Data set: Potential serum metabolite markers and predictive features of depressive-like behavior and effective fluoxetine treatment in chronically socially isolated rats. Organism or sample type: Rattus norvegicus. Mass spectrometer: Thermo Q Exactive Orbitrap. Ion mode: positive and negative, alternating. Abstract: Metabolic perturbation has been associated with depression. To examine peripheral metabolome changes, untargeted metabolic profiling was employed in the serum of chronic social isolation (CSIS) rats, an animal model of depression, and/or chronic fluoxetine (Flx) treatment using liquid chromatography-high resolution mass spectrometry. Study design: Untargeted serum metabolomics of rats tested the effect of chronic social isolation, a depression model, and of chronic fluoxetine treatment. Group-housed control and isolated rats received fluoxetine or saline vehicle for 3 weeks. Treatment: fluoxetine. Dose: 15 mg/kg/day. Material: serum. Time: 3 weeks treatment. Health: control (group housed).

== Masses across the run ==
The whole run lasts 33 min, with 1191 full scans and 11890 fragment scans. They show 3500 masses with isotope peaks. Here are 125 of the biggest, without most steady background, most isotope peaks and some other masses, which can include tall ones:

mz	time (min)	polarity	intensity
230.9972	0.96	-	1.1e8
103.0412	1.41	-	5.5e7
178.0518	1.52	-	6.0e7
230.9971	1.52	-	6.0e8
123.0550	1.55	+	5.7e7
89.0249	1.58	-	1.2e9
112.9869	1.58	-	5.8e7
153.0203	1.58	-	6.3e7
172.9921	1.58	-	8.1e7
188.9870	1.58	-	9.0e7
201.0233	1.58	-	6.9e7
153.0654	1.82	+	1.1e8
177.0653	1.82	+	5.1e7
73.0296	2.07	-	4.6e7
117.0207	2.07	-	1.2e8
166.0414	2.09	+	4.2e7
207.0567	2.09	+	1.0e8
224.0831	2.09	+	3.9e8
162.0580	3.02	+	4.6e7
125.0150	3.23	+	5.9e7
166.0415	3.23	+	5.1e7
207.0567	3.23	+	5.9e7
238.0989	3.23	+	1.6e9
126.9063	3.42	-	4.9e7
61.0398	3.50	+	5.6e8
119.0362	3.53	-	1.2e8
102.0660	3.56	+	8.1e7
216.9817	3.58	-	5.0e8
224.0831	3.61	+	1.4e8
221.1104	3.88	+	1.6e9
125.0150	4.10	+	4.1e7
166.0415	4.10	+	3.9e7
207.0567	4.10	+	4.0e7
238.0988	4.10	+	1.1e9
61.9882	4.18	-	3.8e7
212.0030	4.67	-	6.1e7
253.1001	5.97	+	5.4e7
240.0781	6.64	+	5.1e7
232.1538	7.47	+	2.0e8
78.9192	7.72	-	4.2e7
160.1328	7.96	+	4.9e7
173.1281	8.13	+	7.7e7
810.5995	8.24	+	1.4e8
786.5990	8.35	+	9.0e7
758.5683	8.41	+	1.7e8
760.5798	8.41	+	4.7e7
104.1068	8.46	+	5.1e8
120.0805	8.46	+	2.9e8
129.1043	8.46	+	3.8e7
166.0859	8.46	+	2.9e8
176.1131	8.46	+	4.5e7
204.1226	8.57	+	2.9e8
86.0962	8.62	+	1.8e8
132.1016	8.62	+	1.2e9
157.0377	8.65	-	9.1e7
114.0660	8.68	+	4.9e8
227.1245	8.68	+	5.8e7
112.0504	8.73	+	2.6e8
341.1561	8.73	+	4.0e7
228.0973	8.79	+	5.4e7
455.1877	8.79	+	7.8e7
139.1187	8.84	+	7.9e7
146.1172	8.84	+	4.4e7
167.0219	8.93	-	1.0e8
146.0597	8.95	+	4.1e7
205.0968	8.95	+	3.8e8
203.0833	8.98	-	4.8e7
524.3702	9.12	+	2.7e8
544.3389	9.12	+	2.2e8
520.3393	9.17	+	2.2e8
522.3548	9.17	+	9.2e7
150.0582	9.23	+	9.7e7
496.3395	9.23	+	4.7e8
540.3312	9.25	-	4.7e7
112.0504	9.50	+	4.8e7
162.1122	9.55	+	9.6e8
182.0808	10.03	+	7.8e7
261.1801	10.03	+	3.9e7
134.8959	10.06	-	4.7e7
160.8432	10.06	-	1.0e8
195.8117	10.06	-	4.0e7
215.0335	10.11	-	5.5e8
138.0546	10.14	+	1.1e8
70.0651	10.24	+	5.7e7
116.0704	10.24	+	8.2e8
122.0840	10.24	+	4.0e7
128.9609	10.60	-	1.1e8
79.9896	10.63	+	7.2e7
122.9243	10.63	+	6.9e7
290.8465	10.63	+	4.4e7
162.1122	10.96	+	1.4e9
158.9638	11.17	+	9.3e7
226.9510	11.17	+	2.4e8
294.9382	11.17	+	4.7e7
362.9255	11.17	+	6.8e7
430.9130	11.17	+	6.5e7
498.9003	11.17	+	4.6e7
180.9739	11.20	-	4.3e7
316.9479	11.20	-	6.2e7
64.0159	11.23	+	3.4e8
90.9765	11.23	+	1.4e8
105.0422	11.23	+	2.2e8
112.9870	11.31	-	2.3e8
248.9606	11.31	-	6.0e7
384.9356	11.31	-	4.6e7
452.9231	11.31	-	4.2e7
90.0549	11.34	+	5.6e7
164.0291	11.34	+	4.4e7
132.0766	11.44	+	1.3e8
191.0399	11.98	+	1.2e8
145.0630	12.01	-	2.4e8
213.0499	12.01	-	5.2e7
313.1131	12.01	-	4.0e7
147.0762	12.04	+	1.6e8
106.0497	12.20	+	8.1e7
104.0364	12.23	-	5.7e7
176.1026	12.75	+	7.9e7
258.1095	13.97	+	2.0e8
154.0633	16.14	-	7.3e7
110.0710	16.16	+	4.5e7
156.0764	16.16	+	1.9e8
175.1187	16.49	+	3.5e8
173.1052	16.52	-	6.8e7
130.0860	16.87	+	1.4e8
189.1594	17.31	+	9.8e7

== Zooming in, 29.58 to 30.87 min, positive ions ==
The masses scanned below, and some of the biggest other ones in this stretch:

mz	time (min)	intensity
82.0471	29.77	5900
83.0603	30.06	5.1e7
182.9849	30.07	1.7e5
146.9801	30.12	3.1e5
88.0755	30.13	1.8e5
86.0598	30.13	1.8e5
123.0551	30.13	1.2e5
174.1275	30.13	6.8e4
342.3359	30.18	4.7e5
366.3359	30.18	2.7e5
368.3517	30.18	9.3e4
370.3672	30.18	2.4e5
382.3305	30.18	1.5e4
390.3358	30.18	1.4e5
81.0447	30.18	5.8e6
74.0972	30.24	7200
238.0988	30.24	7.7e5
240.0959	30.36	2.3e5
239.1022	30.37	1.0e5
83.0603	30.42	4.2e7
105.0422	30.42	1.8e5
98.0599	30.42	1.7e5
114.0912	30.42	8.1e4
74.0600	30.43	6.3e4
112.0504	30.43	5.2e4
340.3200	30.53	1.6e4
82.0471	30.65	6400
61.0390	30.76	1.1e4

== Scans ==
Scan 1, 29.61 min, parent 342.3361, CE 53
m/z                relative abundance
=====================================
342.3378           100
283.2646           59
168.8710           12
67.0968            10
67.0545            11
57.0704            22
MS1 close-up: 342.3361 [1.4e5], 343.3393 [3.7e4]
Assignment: Tentatively hexadecanoylcholine, CCCCCCCCCCCCCCCC(=O)OCC[N+](C)(C)C or a related isomer (C21H44NO2, [M]+). Estimated probability 0.51.
Structure candidates for C21H44NO2 [M]+, most likely first:
- hexadecanoylcholine, CCCCCCCCCCCCCCCC(=O)OCC[N+](C)(C)C (0.36)
- none of these (0.64)

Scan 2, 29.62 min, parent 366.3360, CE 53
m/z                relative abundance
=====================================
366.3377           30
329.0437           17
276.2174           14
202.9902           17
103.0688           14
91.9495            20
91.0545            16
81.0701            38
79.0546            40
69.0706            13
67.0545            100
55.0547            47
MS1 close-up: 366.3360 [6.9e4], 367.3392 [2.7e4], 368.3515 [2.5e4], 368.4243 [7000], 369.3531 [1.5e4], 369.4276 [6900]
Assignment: The ion is C23H44NO2+. Estimated probability 0.99.

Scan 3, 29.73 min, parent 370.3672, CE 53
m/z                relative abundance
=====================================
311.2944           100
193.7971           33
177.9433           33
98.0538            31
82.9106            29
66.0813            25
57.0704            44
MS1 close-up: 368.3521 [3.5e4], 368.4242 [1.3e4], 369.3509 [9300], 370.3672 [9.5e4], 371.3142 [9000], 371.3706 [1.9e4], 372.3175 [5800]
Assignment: The ion is C23H48NO2+. Some main peaks are unassigned, so the spectrum may be mixed.

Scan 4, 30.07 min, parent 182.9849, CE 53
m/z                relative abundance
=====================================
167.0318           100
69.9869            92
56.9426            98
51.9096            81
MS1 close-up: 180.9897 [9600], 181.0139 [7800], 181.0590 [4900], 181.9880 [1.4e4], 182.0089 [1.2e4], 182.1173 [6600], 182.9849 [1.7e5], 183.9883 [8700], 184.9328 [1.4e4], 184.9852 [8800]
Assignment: Likely inorganic or metal-containing ion. Estimated probability 0.65.

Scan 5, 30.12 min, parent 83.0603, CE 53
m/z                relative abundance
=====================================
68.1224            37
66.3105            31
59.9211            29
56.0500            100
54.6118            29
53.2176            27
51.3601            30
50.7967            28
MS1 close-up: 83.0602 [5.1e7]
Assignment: The ion is C4H7N2+. This scan alone may not settle the call. Some main peaks are unassigned, so the spectrum may be mixed.

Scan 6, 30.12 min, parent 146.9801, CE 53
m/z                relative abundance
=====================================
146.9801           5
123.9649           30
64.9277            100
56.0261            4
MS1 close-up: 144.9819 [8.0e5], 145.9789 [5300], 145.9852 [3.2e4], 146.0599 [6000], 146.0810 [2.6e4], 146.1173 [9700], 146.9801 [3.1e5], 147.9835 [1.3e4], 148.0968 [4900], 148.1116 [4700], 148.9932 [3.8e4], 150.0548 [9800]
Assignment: Likely inorganic or metal-containing ion. This scan alone may not settle the call. Estimated probability 0.78.

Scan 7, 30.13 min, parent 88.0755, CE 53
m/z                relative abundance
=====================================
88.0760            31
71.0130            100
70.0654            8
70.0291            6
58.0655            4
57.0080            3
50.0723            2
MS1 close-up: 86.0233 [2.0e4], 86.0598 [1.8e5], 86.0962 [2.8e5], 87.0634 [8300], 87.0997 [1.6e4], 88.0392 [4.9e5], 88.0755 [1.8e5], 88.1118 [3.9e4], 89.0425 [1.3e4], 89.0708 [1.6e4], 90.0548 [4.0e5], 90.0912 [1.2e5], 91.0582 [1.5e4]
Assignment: The ion is C4H10NO+. This scan alone may not settle the call. Some main peaks are unassigned, so the spectrum may be mixed. The spectrum may be mixed.

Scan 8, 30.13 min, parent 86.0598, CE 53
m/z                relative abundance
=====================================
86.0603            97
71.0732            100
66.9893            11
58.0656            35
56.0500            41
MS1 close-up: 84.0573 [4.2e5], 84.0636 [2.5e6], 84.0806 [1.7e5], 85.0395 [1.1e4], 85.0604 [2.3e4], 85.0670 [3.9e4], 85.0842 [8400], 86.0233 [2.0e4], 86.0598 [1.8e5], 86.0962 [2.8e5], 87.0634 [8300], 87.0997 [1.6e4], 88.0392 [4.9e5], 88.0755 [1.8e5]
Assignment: Ion C4H8NO+, likely [M+H]+ of C4H7NO; structure open. The spectrum may be mixed.

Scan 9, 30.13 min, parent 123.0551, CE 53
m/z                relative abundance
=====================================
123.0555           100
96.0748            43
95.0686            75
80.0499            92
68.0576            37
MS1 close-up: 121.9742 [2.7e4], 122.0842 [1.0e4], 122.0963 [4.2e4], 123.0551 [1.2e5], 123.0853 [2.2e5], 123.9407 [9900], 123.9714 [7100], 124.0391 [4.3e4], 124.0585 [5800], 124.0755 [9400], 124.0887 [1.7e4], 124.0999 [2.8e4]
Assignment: Tentatively Nicotinamide, NC(=O)c1cccnc1 or a related isomer (C6H6N2O, [M+H]+). The spectrum may be mixed.

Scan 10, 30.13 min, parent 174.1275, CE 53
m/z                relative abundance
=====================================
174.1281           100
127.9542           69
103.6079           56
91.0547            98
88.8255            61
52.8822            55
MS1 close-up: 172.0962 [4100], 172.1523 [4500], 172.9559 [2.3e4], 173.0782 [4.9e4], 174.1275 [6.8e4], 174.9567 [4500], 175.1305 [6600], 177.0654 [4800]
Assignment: The ion is C12H16N+. This scan alone may not settle the call. Some main peaks are unassigned, so the spectrum may be mixed.

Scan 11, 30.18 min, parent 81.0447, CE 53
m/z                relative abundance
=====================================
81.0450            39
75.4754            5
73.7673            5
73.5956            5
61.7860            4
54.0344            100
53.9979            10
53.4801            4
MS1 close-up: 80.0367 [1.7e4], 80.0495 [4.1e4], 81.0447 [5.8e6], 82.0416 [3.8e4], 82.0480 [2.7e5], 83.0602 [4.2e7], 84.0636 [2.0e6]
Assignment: Ion C4H5N2+, likely [M+H]+ of C4H4N2; structure open. Estimated probability 0.88.
Structure candidates for C4H4N2 [M+H]+, most likely first:
- Pyrimidine, c1cncnc1 (0.29)
- Pyridazine, c1ccnnc1 (0.07)
- Pyrazine, c1cnccn1 (0.07)
- none of these (0.57)

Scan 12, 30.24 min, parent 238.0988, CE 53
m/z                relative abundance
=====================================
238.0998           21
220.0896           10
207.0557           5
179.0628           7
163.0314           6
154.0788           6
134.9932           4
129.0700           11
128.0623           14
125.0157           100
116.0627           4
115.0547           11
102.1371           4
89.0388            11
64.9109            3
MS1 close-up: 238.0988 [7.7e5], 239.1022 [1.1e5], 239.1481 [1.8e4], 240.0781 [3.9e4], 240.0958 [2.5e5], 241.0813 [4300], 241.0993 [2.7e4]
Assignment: Likely Ketamine, CNC1(c2ccccc2Cl)CCCCC1=O (C13H16ClNO, [M+H]+). Estimated probability 0.84.
Structure candidates for C13H16ClNO [M+H]+, most likely first:
- Ketamine, CNC1(c2ccccc2Cl)CCCCC1=O (0.84)
- 1-(2-chlorophenyl)-2-methyliminocyclohexan-1-ol, CN=C1CCCCC1(O)c1ccccc1Cl (0.04)
- none of these (0.12)

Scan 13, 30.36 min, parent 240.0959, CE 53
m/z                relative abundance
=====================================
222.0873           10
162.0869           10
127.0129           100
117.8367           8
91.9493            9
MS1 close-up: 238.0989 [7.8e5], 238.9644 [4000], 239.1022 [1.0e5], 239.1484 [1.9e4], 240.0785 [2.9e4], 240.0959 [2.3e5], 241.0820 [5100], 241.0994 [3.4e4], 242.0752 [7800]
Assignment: The ion is C13H17ClNO+. What was isolated is the M+2 isotope of that ion.

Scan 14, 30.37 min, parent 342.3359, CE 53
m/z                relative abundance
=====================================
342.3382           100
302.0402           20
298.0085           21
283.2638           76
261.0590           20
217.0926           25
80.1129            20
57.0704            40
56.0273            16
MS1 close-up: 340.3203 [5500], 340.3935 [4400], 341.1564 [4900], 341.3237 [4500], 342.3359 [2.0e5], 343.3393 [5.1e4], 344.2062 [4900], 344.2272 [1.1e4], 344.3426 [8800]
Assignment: Best ion formula, uncertain: C21H44NO2+.

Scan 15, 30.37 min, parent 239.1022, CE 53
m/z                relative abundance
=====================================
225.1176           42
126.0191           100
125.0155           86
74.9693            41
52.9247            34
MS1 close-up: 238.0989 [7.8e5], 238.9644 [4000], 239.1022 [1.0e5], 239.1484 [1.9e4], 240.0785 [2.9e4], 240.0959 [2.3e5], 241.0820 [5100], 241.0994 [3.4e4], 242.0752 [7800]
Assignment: Best ion formula, uncertain: C11H15N2O4+. Some main peaks are unassigned, so the spectrum may be mixed.

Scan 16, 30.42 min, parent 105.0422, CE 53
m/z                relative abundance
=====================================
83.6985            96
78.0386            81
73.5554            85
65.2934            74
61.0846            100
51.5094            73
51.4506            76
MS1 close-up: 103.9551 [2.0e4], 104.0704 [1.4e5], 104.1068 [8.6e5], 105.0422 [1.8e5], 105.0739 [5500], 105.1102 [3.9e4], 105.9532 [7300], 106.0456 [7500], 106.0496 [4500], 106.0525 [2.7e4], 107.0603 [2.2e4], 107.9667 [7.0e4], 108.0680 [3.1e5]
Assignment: Best ion formula, uncertain: C4H6N2Na+. Another ion of the same compound would help confirm this. Some main peaks are unassigned, so the spectrum may be mixed.

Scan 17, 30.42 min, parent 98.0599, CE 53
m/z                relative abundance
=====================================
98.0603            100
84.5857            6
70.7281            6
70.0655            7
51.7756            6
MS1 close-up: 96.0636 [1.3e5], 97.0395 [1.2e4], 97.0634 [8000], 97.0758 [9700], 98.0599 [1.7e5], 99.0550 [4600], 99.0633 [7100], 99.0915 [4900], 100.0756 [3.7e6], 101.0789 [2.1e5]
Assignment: The ion is C5H8NO+. This scan alone may not settle the call.

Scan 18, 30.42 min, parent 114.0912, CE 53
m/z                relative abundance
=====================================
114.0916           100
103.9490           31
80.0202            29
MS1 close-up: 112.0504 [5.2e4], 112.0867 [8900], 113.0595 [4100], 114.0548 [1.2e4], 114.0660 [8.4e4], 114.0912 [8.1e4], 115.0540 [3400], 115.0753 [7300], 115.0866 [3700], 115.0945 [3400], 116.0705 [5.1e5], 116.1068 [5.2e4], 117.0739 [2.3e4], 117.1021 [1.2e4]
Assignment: Best ion formula, uncertain: C6H12NO+. This scan alone may not settle the call. The spectrum may be mixed.

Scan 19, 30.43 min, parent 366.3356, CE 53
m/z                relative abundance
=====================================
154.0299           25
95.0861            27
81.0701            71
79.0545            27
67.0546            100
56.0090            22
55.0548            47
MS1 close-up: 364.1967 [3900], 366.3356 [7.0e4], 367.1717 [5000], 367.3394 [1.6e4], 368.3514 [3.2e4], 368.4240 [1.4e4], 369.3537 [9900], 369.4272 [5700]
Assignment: The ion is C23H44NO2+. Estimated probability 0.99.

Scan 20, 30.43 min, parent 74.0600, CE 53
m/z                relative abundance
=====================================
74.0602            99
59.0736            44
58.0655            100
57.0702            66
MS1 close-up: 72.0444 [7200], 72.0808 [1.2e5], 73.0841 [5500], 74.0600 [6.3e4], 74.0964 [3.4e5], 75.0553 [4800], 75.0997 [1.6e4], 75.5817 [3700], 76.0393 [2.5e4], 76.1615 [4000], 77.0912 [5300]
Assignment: The ion is C3H8NO+. The spectrum may be mixed.

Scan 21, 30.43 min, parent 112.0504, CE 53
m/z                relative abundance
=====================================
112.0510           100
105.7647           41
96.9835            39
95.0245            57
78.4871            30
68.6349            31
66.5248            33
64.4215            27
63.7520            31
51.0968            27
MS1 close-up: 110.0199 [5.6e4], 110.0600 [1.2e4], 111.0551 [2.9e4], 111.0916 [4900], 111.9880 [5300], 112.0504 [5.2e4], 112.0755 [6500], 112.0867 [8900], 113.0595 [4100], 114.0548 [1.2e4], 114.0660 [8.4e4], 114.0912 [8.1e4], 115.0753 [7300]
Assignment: The ion is C4H6N3O+. This scan alone may not settle the call. Some main peaks are unassigned, so the spectrum may be mixed.

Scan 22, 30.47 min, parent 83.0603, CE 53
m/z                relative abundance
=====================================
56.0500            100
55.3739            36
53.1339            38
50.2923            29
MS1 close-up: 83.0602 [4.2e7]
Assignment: The ion is C4H7N2+. This scan alone may not settle the call. Some main peaks are unassigned, so the spectrum may be mixed.

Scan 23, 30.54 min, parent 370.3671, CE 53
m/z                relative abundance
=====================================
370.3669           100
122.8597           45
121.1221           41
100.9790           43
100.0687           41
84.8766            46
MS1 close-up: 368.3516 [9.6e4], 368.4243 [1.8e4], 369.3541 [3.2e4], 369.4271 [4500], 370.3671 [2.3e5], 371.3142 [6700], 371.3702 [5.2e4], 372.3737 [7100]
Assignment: Best ion formula, uncertain: C23H48NO2+. This scan alone may not settle the call. Some main peaks are unassigned, so the spectrum may be mixed.

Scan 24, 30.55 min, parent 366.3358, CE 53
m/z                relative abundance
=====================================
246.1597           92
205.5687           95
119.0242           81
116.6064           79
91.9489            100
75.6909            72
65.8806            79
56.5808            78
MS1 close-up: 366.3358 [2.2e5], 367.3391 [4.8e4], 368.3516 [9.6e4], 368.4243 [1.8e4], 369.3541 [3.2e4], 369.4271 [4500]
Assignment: Best ion formula, uncertain: C23H44NO2+. This scan alone may not settle the call. Some main peaks are unassigned, so the spectrum may be mixed.

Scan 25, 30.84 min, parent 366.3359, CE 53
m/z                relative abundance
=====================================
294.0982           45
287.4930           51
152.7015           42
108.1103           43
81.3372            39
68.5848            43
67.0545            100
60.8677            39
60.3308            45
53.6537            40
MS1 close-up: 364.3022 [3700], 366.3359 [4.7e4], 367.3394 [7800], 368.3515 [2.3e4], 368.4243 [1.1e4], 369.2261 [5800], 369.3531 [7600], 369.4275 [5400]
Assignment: A weak lead: FA 22:3 methyl ester, C23H40O2, [M+NH4]+. Some main peaks are unassigned, so the spectrum may be mixed.

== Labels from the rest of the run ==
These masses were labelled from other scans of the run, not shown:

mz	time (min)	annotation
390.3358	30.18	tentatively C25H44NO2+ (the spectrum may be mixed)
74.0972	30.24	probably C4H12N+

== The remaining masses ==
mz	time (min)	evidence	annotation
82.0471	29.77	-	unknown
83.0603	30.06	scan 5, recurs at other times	probably C4H7N2+ (the spectrum may be mixed) (perhaps background, or a peak's tail)
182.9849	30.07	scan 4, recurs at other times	probably an inorganic or metal-containing ion (perhaps background, or a peak's tail)
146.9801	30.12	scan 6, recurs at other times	probably an inorganic or metal-containing ion (perhaps background, or a peak's tail)
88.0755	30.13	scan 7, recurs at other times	probably C4H10NO+ (the spectrum may be mixed) (perhaps background, or a peak's tail)
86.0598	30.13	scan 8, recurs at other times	probably C4H7NO [M+H]+ (the spectrum may be mixed) (perhaps background, or a peak's tail)
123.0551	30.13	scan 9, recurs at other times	tentatively Nicotinamide or an isomer, C6H6N2O [M+H]+ (the spectrum may be mixed) (perhaps background, or a peak's tail)
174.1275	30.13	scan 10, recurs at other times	probably C12H16N+ (the spectrum may be mixed) (perhaps background, or a peak's tail)
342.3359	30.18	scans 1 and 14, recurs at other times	tentatively hexadecanoylcholine or an isomer, C21H44NO2 [M]+ (perhaps background, or a peak's tail)
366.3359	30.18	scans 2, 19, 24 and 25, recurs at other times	tentatively FA 22:3 methyl ester, C23H40O2 [M+NH4]+ (the spectrum may be mixed) (perhaps background, or a peak's tail)
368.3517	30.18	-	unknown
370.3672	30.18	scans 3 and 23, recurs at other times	probably C23H48NO2+ (the spectrum may be mixed) (perhaps background, or a peak's tail)
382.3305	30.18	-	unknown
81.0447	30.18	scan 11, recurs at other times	probably C4H4N2 [M+H]+ (perhaps background, or a peak's tail)
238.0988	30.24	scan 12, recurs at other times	likely Ketamine, C13H16ClNO [M+H]+ (perhaps background, or a peak's tail)
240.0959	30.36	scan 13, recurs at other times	perhaps an isotope peak of C13H17ClNO+ (perhaps background, or a peak's tail)
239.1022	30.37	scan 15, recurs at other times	tentatively C11H15N2O4+ (the spectrum may be mixed) (perhaps background, or a peak's tail)
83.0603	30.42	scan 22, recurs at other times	probably C4H7N2+ (the spectrum may be mixed) (perhaps background, or a peak's tail)
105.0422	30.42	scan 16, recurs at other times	tentatively C4H6N2Na+ (the spectrum may be mixed) (perhaps background, or a peak's tail)
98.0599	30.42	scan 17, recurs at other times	probably C5H8NO+ (perhaps background, or a peak's tail)
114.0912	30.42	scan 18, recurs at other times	tentatively C6H12NO+ (the spectrum may be mixed) (perhaps background, or a peak's tail)
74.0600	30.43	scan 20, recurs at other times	probably C3H8NO+ (the spectrum may be mixed) (perhaps background, or a peak's tail)
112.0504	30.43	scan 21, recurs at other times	probably C4H6N3O+ (the spectrum may be mixed) (perhaps background, or a peak's tail)
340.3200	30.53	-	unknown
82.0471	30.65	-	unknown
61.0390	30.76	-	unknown